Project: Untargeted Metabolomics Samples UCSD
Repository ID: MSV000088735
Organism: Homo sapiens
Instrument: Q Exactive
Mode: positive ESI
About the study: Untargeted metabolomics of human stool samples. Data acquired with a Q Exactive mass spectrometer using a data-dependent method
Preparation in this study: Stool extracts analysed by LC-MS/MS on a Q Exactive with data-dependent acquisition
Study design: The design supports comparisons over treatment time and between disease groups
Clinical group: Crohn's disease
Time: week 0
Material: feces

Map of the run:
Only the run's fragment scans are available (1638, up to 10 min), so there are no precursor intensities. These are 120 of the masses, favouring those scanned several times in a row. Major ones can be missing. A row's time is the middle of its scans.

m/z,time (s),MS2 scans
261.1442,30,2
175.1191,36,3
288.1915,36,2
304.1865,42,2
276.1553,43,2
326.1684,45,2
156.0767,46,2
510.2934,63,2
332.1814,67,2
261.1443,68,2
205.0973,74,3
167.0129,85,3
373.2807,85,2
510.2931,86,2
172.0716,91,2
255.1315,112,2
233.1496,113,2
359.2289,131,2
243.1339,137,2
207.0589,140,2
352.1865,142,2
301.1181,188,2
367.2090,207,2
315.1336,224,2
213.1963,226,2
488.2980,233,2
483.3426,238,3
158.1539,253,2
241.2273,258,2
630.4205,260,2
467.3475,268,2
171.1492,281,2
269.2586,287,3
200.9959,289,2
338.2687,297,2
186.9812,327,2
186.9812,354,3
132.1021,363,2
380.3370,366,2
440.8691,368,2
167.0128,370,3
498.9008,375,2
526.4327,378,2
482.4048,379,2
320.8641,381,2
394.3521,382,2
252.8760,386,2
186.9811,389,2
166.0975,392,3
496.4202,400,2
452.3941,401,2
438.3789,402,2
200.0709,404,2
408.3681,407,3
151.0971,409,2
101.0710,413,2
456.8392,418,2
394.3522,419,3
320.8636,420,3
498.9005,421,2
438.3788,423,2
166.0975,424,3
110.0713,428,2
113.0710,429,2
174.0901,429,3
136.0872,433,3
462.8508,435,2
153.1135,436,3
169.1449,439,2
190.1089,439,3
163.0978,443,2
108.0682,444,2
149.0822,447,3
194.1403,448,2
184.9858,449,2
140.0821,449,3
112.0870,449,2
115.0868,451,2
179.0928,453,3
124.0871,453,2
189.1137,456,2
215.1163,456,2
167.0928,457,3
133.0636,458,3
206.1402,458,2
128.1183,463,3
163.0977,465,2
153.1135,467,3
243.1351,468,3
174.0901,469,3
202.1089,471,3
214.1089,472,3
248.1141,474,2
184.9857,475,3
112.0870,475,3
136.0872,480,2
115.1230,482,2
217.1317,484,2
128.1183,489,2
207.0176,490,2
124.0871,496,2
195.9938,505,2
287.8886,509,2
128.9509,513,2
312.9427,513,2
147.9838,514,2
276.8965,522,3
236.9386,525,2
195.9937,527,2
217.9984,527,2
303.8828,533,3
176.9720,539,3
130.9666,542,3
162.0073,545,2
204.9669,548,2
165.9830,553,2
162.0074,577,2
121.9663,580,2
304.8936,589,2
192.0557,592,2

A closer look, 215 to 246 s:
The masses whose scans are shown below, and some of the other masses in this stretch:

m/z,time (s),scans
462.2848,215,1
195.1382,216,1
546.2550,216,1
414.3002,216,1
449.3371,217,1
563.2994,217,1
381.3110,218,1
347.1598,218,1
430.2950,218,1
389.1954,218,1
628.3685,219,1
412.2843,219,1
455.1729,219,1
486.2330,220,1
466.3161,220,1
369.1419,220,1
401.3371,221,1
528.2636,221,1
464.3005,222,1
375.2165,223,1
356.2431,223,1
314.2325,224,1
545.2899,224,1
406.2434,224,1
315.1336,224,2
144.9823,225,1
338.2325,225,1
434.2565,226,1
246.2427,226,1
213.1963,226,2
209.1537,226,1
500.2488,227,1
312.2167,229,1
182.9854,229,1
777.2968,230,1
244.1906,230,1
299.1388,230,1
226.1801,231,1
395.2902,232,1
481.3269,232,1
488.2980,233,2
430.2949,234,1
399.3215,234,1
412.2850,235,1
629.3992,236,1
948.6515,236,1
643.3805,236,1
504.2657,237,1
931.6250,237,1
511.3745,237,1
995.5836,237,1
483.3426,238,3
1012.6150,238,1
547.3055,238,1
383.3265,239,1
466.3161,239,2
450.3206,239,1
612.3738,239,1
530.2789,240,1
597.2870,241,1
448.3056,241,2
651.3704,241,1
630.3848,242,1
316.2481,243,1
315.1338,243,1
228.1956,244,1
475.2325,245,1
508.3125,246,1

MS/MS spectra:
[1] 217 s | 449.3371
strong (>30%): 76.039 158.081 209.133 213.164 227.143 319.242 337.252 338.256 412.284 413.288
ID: Ion formula probably C26H45N2O4+. This ion alone may not settle the call. Confidence 0.64.
Assigned peaks: 338.256: C19H34N2O3+•; 337.252: C24H33O+; 319.242: C24H31+; 227.143: C16H19O+; 213.164: C16H21+; 209.133: C16H17+; 158.081: C7H12NO3+; 76.039: C2H6NO2+

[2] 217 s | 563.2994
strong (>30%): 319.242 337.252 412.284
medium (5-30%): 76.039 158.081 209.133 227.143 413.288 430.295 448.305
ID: Composition C26H47N2O9S+; not identified further.

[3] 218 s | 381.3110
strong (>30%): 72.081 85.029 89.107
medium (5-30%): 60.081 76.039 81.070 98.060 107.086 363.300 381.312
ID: C22H41N2O3+; most likely C22H40N2O3 as [M+H]+. No structure assigned. Confidence 0.83.
Assigned peaks: 381.312: precursor; 363.300: C22H39N2O2+ loss of H2O; 107.086: C8H11+; 98.060: C5H8NO+; 89.107: C4H13N2+; 85.029: C4H5O2+; 81.070: C6H9+; 76.039: C2H6NO2+; 72.081: C4H10N+; 60.081: C3H10N+

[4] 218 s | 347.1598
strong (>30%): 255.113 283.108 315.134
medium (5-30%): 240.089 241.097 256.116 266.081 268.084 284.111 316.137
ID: C18H23N2O5+; most likely C18H22N2O5 as [M+H]+. No structure assigned. Confidence 0.94.
Assigned peaks: 315.134: C17H19N2O4+ loss of CH4O; 283.108: C16H15N2O3+; 268.084: C15H12N2O3+•; 266.081: C16H12NO3+; 255.113: C15H15N2O2+ loss of C3H8O3; 241.097: C14H13N2O2+

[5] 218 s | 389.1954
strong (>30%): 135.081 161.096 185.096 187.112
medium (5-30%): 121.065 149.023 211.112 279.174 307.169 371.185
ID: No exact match. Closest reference: Methylprednisolone, CC1=C2CC(=O)C=CC2(C)C2C(O)CC3(C)C(CCC3(O)C(=O)CO)C2C1 ([M+H]+ 375.2166), shifted by +13.9793 (+O -H2). 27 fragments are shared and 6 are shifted. Likely C22H28O6, observed as [M+H]+. Probably CH2 oxidized to a carbonyl; the site is not known. The scaffold is a hypothesis.
Assigned peaks: 371.185: C22H27O5+ loss of H2O; 307.169: C21H23O2+; 279.174: C20H23O+; 211.112: C15H15O+; 187.112: C13H15O+; 185.096: C13H13O+; 161.096: C11H13O+; 135.081: C9H11O+; 121.065: C8H9O+

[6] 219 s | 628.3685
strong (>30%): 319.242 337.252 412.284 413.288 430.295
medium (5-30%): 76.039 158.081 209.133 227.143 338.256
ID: C32H54NO11+; most likely C32H53NO11 as [M+H]+. No structure assigned. Confidence 0.96. Class: Steroids and steroid derivatives.
Chance of each structure for C32H53NO11 [M+H]+: CC(CCC(=O)NCC(=O)O)C1CCC2C3C(O)CC4CC(OC5OC(CO)C(O)C(O)C5O)CCC4(C)C3CC(O)C12C (in silico), p=18%; not listed, p=82%
Assigned peaks: 430.295: C26H40NO4+; 337.252: C24H33O+; 319.242: C24H31+; 227.143: C16H19O+; 209.133: C16H17+; 158.081: C7H12NO3+; 76.039: C2H6NO2+

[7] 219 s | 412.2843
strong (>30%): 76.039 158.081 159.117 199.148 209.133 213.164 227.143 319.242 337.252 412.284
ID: Composition C26H38NO3+; not identified further. Confidence 0.99. Class: Steroids and steroid derivatives.
Assigned peaks: 412.284: precursor; 337.252: C24H33O+ loss of C2H5NO2; 319.242: C24H31+ loss of C2H7NO3; 227.143: C16H19O+; 213.164: C16H21+; 209.133: C16H17+; 199.148: C15H19+; 159.117: C12H15+; 158.081: C7H12NO3+; 76.039: C2H6NO2+

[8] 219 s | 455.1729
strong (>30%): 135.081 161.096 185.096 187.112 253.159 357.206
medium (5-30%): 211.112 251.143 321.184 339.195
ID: C22H31O8S+; most likely C22H30O8S as [M+H]+. No structure assigned. Confidence 0.96. Class: Steroids and steroid derivatives.
Chance of each structure for C22H30O8S [M+H]+: CC1CC2C(C(O)CC3(C)C2CCC3(O)C(=O)COS(=O)(=O)O)C2(C)C=CC(=O)C=C12 (in silico), p=15%; not listed, p=85%
Assigned peaks: 357.206: C22H29O4+ loss of H2O4S; 253.159: C18H21O+; 251.143: C18H19O+; 211.112: C15H15O+; 187.112: C13H15O+; 185.096: C13H13O+; 161.096: C11H13O+; 135.081: C9H11O+

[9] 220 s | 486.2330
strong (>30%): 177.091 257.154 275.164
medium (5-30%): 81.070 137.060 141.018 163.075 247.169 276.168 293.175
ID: C23H36NO10+; most likely C23H32O10 as [M+NH4]+. No structure assigned. Confidence 0.95.
Assigned peaks: 293.175: C17H25O4+; 275.164: C17H23O3+; 257.154: C17H21O2+; 247.169: C16H23O2+; 177.091: C11H13O2+; 163.075: C10H11O2+; 141.018: C6H5O4+; 137.060: C8H9O2+; 81.070: C6H9+

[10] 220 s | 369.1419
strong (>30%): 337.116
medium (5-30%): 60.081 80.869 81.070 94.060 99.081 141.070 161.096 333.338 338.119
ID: Appears at about the same time as scan 4, and the two masses fit one molecule, C18H22N2O5, as [M+H]+ there and [M+Na]+ here. The ion is then C18H22N2NaO5+.
Assigned peaks: 337.116: C17H18N2NaO4+ loss of CH4O; 161.096: C11H13O+; 141.070: C11H9+; 99.081: C6H11O+; 81.070: C6H9+; 60.081: C3H10N+

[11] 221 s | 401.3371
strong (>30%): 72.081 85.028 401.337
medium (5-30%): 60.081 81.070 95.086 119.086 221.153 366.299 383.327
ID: Composition C22H45N2O4+; not identified further. Confidence 0.97.
Assigned peaks: 401.337: precursor; 383.327: C22H43N2O3+ loss of H2O; 366.299: C22H40NO3+ loss of H2O + NH3; 119.086: C9H11+; 95.086: C7H11+; 85.028: C4H5O2+; 81.070: C6H9+; 72.081: C4H10N+; 60.081: C3H10N+

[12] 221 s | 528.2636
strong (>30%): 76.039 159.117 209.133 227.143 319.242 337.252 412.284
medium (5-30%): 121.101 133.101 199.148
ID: Fragments with one fitting formula: 159.117 C12H15+, 133.101 C10H13+, 121.101 C9H13+, 76.039 C2H6NO2+. No formula scored well. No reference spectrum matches.

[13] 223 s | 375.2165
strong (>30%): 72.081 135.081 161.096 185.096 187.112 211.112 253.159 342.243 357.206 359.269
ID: [M+H]+ of C22H30O5; probably methylprednisolone, CC1CC2C(C(O)CC3(C)C2CCC3(O)C(=O)CO)C2(C)C=CC(=O)C=C12 or a near isomer. Confidence 0.72. Class: Steroids and steroid derivatives.
Chance of each structure for C22H30O5 [M+H]+: methylprednisolone, CC1CC2C(C(O)CC3(C)C2CCC3(O)C(=O)CO)C2(C)C=CC(=O)C=C12, p=30%; C=C1CC2(C)C(=CC1=O)CCC1C2C(O)CC2(C)C1CCC2(O)C(=O)CO, p=12%; CC1=CC(=O)C=C2CCC3C(C(O)CC4(C)C3CCC4(O)C(=O)CO)C12C, p=6%; not listed, p=52%
Assigned peaks: 357.206: C22H29O4+ loss of H2O; 253.159: C18H21O+; 211.112: C15H15O+; 187.112: C13H15O+; 185.096: C13H13O+; 161.096: C11H13O+; 135.081: C9H11O+

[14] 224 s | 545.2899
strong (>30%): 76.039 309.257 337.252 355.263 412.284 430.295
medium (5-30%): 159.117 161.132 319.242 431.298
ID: Fragments with one fitting formula: 161.132 C12H17+, 159.117 C12H15+, 76.039 C2H6NO2+. No formula scored well. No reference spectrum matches.

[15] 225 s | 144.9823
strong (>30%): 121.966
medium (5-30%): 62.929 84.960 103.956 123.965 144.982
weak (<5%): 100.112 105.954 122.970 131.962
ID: Reads as inorganic or metal-containing ion. Confidence 0.80.

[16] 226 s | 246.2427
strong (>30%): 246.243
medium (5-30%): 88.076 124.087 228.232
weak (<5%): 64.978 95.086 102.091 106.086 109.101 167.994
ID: Composition C14H32NO2+; not identified further.

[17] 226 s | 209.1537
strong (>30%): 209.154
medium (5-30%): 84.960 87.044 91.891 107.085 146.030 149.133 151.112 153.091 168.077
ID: Ion formula probably C13H21O2+.

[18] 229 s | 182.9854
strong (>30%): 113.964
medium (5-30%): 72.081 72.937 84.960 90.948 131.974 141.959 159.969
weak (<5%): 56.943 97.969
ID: Reads as inorganic or metal-containing ion. Confidence 0.80.

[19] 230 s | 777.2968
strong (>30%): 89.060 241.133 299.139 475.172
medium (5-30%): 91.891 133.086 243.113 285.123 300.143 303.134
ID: Ion formula probably C39H45N4O13+. Confidence 0.58. Class: Tetrapyrroles and derivatives.
Assigned peaks: 475.172: C23H27N2O9+; 303.134: C16H19N2O4+; 299.139: C17H19N2O3+; 285.123: C16H17N2O3+; 243.113: C14H15N2O2+; 241.133: C15H17N2O+; 133.086: C6H13O3+; 89.060: C4H9O2+

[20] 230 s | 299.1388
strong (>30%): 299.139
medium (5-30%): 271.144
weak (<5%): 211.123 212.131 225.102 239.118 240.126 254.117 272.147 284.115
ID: Ion formula probably C17H19N2O3+. This scan alone may not settle the call. Confidence 0.88.
Assigned peaks: 299.139: precursor; 284.115: C16H16N2O3+•; 271.144: C16H19N2O2+ loss of CO; 254.117: C16H16NO2+ loss of CH3NO; 240.126: C15H16N2O+•; 239.118: C15H15N2O+ loss of C2H4O2; 225.102: C14H13N2O+ loss of C3H6O2; 212.131: C14H16N2+•; 211.123: C14H15N2+ loss of C3H4O3

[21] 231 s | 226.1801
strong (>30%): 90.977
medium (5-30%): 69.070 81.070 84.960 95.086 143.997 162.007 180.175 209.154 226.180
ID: Ion formula probably C13H24NO2+. Much of the strong signal is not assigned to this ion.

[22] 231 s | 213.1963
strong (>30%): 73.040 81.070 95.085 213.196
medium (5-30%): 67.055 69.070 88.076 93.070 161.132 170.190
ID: C12H25N2O+; most likely C12H24N2O as [M+H]+. No structure assigned. Confidence 0.77.
Chance of each structure for C12H24N2O [M+H]+: C=CCCCCCCCCCNC(N)=O (in silico), p=20%; not listed, p=80%
Assigned peaks: 213.196: precursor; 170.190: C11H24N+ loss of HNCO; 95.085: C7H11+; 93.070: C7H9+; 88.076: C4H10NO+; 81.070: C6H9+; 73.040: C2H5N2O+; 69.070: C5H9+; 67.055: C5H7+

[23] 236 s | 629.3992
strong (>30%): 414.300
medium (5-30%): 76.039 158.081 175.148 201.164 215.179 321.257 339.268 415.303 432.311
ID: C32H57N2O10+; most likely C32H53NO10 as [M+NH4]+. No structure assigned. Confidence 0.92.
Chance of each structure for C32H53NO10 [M+NH4]+: CC(CCC(=O)NCC(=O)O)C1CCC2C3C(O)CC4CC(OC5OC(CO)C(O)C(O)C5O)CCC4(C)C3CCC12C (in silico), p=8%; CC(CCC(=O)NCC(=O)O)C1CCC2C3CCC4CC(OC5OC(CO)C(O)C(O)C5O)CCC4(C)C3CC(O)C12C, p=3%; CC(CCC(=O)NCC(=O)O)C1CCC2C3C(OC4OC(CO)C(O)C(O)C4O)CC4CC(O)CCC4(C)C3CCC12C (in silico), p=3%; not listed, p=86%
Assigned peaks: 432.311: C26H42NO4+; 339.268: C24H35O+; 321.257: C24H33+; 215.179: C16H23+; 201.164: C15H21+; 175.148: C13H19+; 158.081: C7H12NO3+; 76.039: C2H6NO2+

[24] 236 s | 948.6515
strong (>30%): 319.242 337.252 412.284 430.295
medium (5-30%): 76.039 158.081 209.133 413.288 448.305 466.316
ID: [2M+NH4]+ of C26H43NO6; probably glycocholic acid, CC(CCC(=O)NCC(=O)O)C1CCC2C3C(O)CC4CC(O)CCC4(C)C3CC(O)C12C or a near isomer. This ion alone may not settle the call. Confidence 0.89.
Assigned peaks: 466.316: C26H44NO6+; 448.305: C26H42NO5+; 430.295: C26H40NO4+; 412.284: C26H38NO3+; 337.252: C24H33O+; 319.242: C24H31+; 209.133: C16H17+; 158.081: C7H12NO3+; 76.039: C2H6NO2+

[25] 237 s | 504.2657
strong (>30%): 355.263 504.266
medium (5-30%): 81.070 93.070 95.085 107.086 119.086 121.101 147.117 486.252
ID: Fragments with one fitting formula: 147.117 C11H15+, 121.101 C9H13+, 119.086 C9H11+, 107.086 C8H11+, 95.085 C7H11+, 93.070 C7H9+, 81.070 C6H9+. Formula candidates: C31H39NO3P+, score 0.23. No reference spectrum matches.

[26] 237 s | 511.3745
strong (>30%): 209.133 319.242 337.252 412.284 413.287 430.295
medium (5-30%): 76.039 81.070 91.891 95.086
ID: C28H51N2O6+; most likely C28H47NO6 as [M+NH4]+. No structure assigned. This scan alone may not settle the call. Confidence 0.77.
Chance of each structure for C28H47NO6 [M+NH4]+: CCOC(=O)CNC(=O)CCC(C)C1CCC2C3C(O)CC4CC(O)CCC4(C)C3CC(O)C12C, p=29%; not listed, p=71%
Assigned peaks: 430.295: C26H40NO4+; 412.284: C26H38NO3+; 209.133: C16H17+; 95.086: C7H11+; 81.070: C6H9+; 76.039: C2H6NO2+

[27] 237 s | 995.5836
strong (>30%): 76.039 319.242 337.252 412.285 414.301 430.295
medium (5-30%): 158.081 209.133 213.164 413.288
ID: Fragments with one fitting formula: 158.081 C7H12NO3+, 76.039 C2H6NO2+. No formula scored well. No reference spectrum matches.

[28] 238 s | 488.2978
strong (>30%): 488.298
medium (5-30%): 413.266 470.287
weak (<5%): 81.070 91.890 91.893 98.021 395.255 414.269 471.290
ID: [M+Na]+ of C26H43NO6; probably glycocholic acid, CC(CCC(=O)NCC(=O)O)C1CCC2C3C(O)CC4CC(O)CCC4(C)C3CC(O)C12C or a near isomer. Confidence 0.76. Class: Steroids and steroid derivatives.
Chance of each structure for C26H43NO6 [M+Na]+: glycocholic acid, CC(CCC(=O)NCC(=O)O)C1CCC2C3C(O)CC4CC(O)CCC4(C)C3CC(O)C12C, p=36%; CC(CCC(=O)NCC(=O)O)C1CCC2C3CC(O)C4CC(O)CCC4(C)C3CC(O)C12C, p=11%; CC(CCC(=O)NCC(=O)O)C1CCC2C3(O)CCC4CC(O)CCC4(C)C3CC(O)C12C, p=5%; not listed, p=48%
Assigned peaks: 488.298: precursor; 470.287: C26H41NNaO5+ loss of H2O; 413.266: C24H38NaO4+ loss of C2H5NO2; 395.255: C24H36NaO3+ loss of C2H7NO3; 98.021: C2H5NNaO2+; 81.070: C6H9+

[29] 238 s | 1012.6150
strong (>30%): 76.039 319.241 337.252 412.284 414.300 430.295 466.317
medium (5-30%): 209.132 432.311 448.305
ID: Fragments with one fitting formula: 76.039 C2H6NO2+. No formula scored well. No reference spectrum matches.

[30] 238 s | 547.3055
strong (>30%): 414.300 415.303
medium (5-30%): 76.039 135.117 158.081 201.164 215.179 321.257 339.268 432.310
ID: Composition C26H47N2O8S+; not identified further.

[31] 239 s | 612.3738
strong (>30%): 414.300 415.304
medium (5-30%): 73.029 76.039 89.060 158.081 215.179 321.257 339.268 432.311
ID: Elutes with scan 23, and together they fit one molecule, C32H53NO10, as [M+NH4]+ there and [M+H]+ here. That would make the ion C32H54NO10+.
Chance of each structure for C32H53NO10 [M+H]+: CC(CCC(=O)NCC(=O)O)C1CCC2C3C(O)CC4CC(OC5OC(CO)C(O)C(O)C5O)CCC4(C)C3CCC12C (in silico), p=8%; CC(CCC(=O)NCC(=O)O)C1CCC2C3CCC4CC(OC5OC(CO)C(O)C(O)C5O)CCC4(C)C3CC(O)C12C, p=5%; not listed, p=87%
Assigned peaks: 432.311: C26H42NO4+; 414.300: C26H40NO3+; 339.268: C24H35O+; 321.257: C24H33+; 215.179: C16H23+; 158.081: C7H12NO3+; 89.060: C4H9O2+; 76.039: C2H6NO2+; 73.029: C3H5O2+

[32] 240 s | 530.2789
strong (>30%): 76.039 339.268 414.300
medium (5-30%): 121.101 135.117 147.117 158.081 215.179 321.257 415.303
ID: Composition C26H44NO8S+; not identified further. Confidence 0.93. Class: Steroids and steroid derivatives.
Assigned peaks: 339.268: C24H35O+; 321.257: C24H33+; 215.179: C16H23+; 158.081: C7H12NO3+; 147.117: C11H15+; 135.117: C10H15+; 121.101: C9H13+; 76.039: C2H6NO2+

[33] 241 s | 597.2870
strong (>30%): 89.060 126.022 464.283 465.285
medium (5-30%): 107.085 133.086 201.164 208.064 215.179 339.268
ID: Ion formula probably C26H49N2O9S2+. This scan alone may not settle the call. Confidence 0.73.
Assigned peaks: 339.268: C24H35O+; 215.179: C16H23+; 208.064: C7H14NO4S+; 201.164: C15H21+; 133.086: C6H13O3+; 126.022: C2H8NO3S+; 107.085: C8H11+; 89.060: C4H9O2+

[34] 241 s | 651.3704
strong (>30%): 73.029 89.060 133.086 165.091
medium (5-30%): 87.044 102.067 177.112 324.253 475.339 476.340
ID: C33H56NaO11+; most likely C33H56O11 as [M+Na]+. No structure assigned. This ion alone may not settle the call. Confidence 0.78.
Assigned peaks: 475.339: C27H48NaO5+; 177.112: C8H17O4+; 165.091: C10H13O2+; 133.086: C6H13O3+; 89.060: C4H9O2+; 87.044: C4H7O2+; 73.029: C3H5O2+

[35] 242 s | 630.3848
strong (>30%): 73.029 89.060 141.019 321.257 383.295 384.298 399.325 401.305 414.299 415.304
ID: Ion formula probably C32H56NO11+. Confidence 0.58.
Assigned peaks: 401.305: C26H41O3+; 321.257: C24H33+; 141.019: C6H5O4+; 89.060: C4H9O2+; 73.029: C3H5O2+

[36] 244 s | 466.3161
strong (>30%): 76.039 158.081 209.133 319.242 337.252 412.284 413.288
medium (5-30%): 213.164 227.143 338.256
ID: Comes out with scan 24, and together they fit one molecule, C26H43NO6, as [2M+NH4]+ there and [M+H]+ here. glycocholic acid, C26H43NO6, [M+H]+, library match (level 2). SMILES C12CC(O)C3(C)C(C(C)CCC(=O)NCC(=O)O)CCC3C1C(O)CC1CC(O)CCC12C. Compound class: Lipids and lipid-like molecules > Steroids and steroid derivatives.
Assigned peaks: 412.284: C26H38NO3+ loss of 3 H2O; 337.252: C24H33O+; 319.242: C24H31+; 227.143: C16H19O+; 213.164: C16H21+; 209.133: C16H17+; 158.081: C7H12NO3+ from *C(C)CCC(=O)NCC(=O)O; 76.039: C2H6NO2+

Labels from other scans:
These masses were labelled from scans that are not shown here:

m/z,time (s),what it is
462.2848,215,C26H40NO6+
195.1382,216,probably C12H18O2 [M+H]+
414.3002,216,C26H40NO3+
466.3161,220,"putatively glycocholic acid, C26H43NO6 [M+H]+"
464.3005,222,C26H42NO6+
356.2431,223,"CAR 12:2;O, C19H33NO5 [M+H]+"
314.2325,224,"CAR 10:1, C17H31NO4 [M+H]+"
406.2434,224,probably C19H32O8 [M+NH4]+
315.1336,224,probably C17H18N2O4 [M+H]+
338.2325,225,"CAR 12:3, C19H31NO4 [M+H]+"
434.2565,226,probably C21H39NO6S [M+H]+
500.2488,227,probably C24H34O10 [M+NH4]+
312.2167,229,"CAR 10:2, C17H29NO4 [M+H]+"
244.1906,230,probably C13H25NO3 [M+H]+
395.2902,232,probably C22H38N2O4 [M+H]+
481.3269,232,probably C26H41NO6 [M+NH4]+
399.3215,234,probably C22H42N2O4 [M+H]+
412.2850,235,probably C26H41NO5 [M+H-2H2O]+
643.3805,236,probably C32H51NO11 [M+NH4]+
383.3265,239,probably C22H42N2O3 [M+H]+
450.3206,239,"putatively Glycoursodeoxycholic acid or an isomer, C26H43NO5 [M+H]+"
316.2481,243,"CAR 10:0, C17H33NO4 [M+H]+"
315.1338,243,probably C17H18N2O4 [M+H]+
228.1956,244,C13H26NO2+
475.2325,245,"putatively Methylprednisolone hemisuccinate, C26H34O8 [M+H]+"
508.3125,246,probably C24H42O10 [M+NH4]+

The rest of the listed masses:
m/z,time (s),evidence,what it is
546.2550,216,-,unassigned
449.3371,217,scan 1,tentatively C26H45N2O4+
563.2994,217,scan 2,probably C26H47N2O9S+
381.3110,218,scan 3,probably C22H40N2O3 [M+H]+
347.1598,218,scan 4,probably C18H22N2O5 [M+H]+
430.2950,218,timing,probably [M+H-2H2O]+ of the molecule that gives 466.3161 (putatively glycocholic acid)
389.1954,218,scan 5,probably C22H28O6 [M+H]+
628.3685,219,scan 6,probably C32H53NO11 [M+H]+
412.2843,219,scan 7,C26H38NO3+
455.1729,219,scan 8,probably C22H30O8S [M+H]+
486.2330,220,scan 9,probably C23H32O10 [M+NH4]+
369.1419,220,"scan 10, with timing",probably [M+Na]+ of the molecule that gives 347.1598 (C18H22N2O5)
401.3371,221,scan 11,C22H45N2O4+
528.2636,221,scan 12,unassigned
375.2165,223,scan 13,"likely methylprednisolone or an isomer, C22H30O5 [M+H]+"
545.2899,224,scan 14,unassigned
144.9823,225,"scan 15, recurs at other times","probably an inorganic or metal-containing ion (perhaps background, or a peak's tail)"
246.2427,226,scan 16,probably C14H32NO2+
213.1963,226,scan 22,probably C12H24N2O [M+H]+
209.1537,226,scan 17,tentatively C13H21O2+
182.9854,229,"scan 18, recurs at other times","probably an inorganic or metal-containing ion (perhaps background, or a peak's tail)"
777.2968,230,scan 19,tentatively C39H45N4O13+
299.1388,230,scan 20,tentatively C17H19N2O3+
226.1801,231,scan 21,tentatively C13H24NO2+ (the spectrum may be mixed)
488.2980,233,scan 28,"likely glycocholic acid or an isomer, C26H43NO6 [M+Na]+"
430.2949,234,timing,probably [M+H-2H2O]+ of the molecule that gives 466.3161 (putatively glycocholic acid)
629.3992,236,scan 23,probably C32H53NO10 [M+NH4]+
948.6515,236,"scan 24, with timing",probably [2M+NH4]+ of the molecule that gives 466.3161 (putatively glycocholic acid)
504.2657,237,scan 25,unassigned
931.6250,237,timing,probably [2M+H]+ of the molecule that gives 466.3161 (putatively glycocholic acid)
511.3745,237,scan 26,probably C28H47NO6 [M+NH4]+
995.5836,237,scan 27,unassigned
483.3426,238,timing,probably [M+NH4]+ of the molecule that gives 466.3161 (putatively glycocholic acid)
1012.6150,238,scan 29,unassigned
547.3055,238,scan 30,probably C26H47N2O8S+
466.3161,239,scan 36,"putatively glycocholic acid, C26H43NO6 [M+H]+"
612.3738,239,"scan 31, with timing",probably [M+H]+ of the molecule that gives 629.3992 (C32H53NO10)
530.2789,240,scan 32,C26H44NO8S+
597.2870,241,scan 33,tentatively C26H49N2O9S2+
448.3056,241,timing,probably [M+H-H2O]+ of the molecule that gives 466.3161 (putatively glycocholic acid)
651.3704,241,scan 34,probably C33H56O11 [M+Na]+
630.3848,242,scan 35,tentatively C32H56NO11+

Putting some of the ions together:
- At 218 s, 2 masses probably come from one molecule, C18H22N2O5: 347.1598 [M+H]+ and 369.1419 [M+Na]+.
- At 220 s, 2 masses probably come from one molecule, putatively glycocholic acid (C26H43NO6): 466.3161 [M+H]+ and 430.2950 [M+H-2H2O]+.
- At 236 s, 2 masses probably come from one molecule, C32H53NO10: 629.3992 [M+NH4]+ and 612.3738 [M+H]+.
- At 239 s, 6 masses probably come from one molecule, putatively glycocholic acid (C26H43NO6): 466.3161 [M+H]+, 483.3426 [M+NH4]+, 448.3056 [M+H-H2O]+, 430.2949 [M+H-2H2O]+, 931.6250 [2M+H]+ and 948.6515 [2M+NH4]+.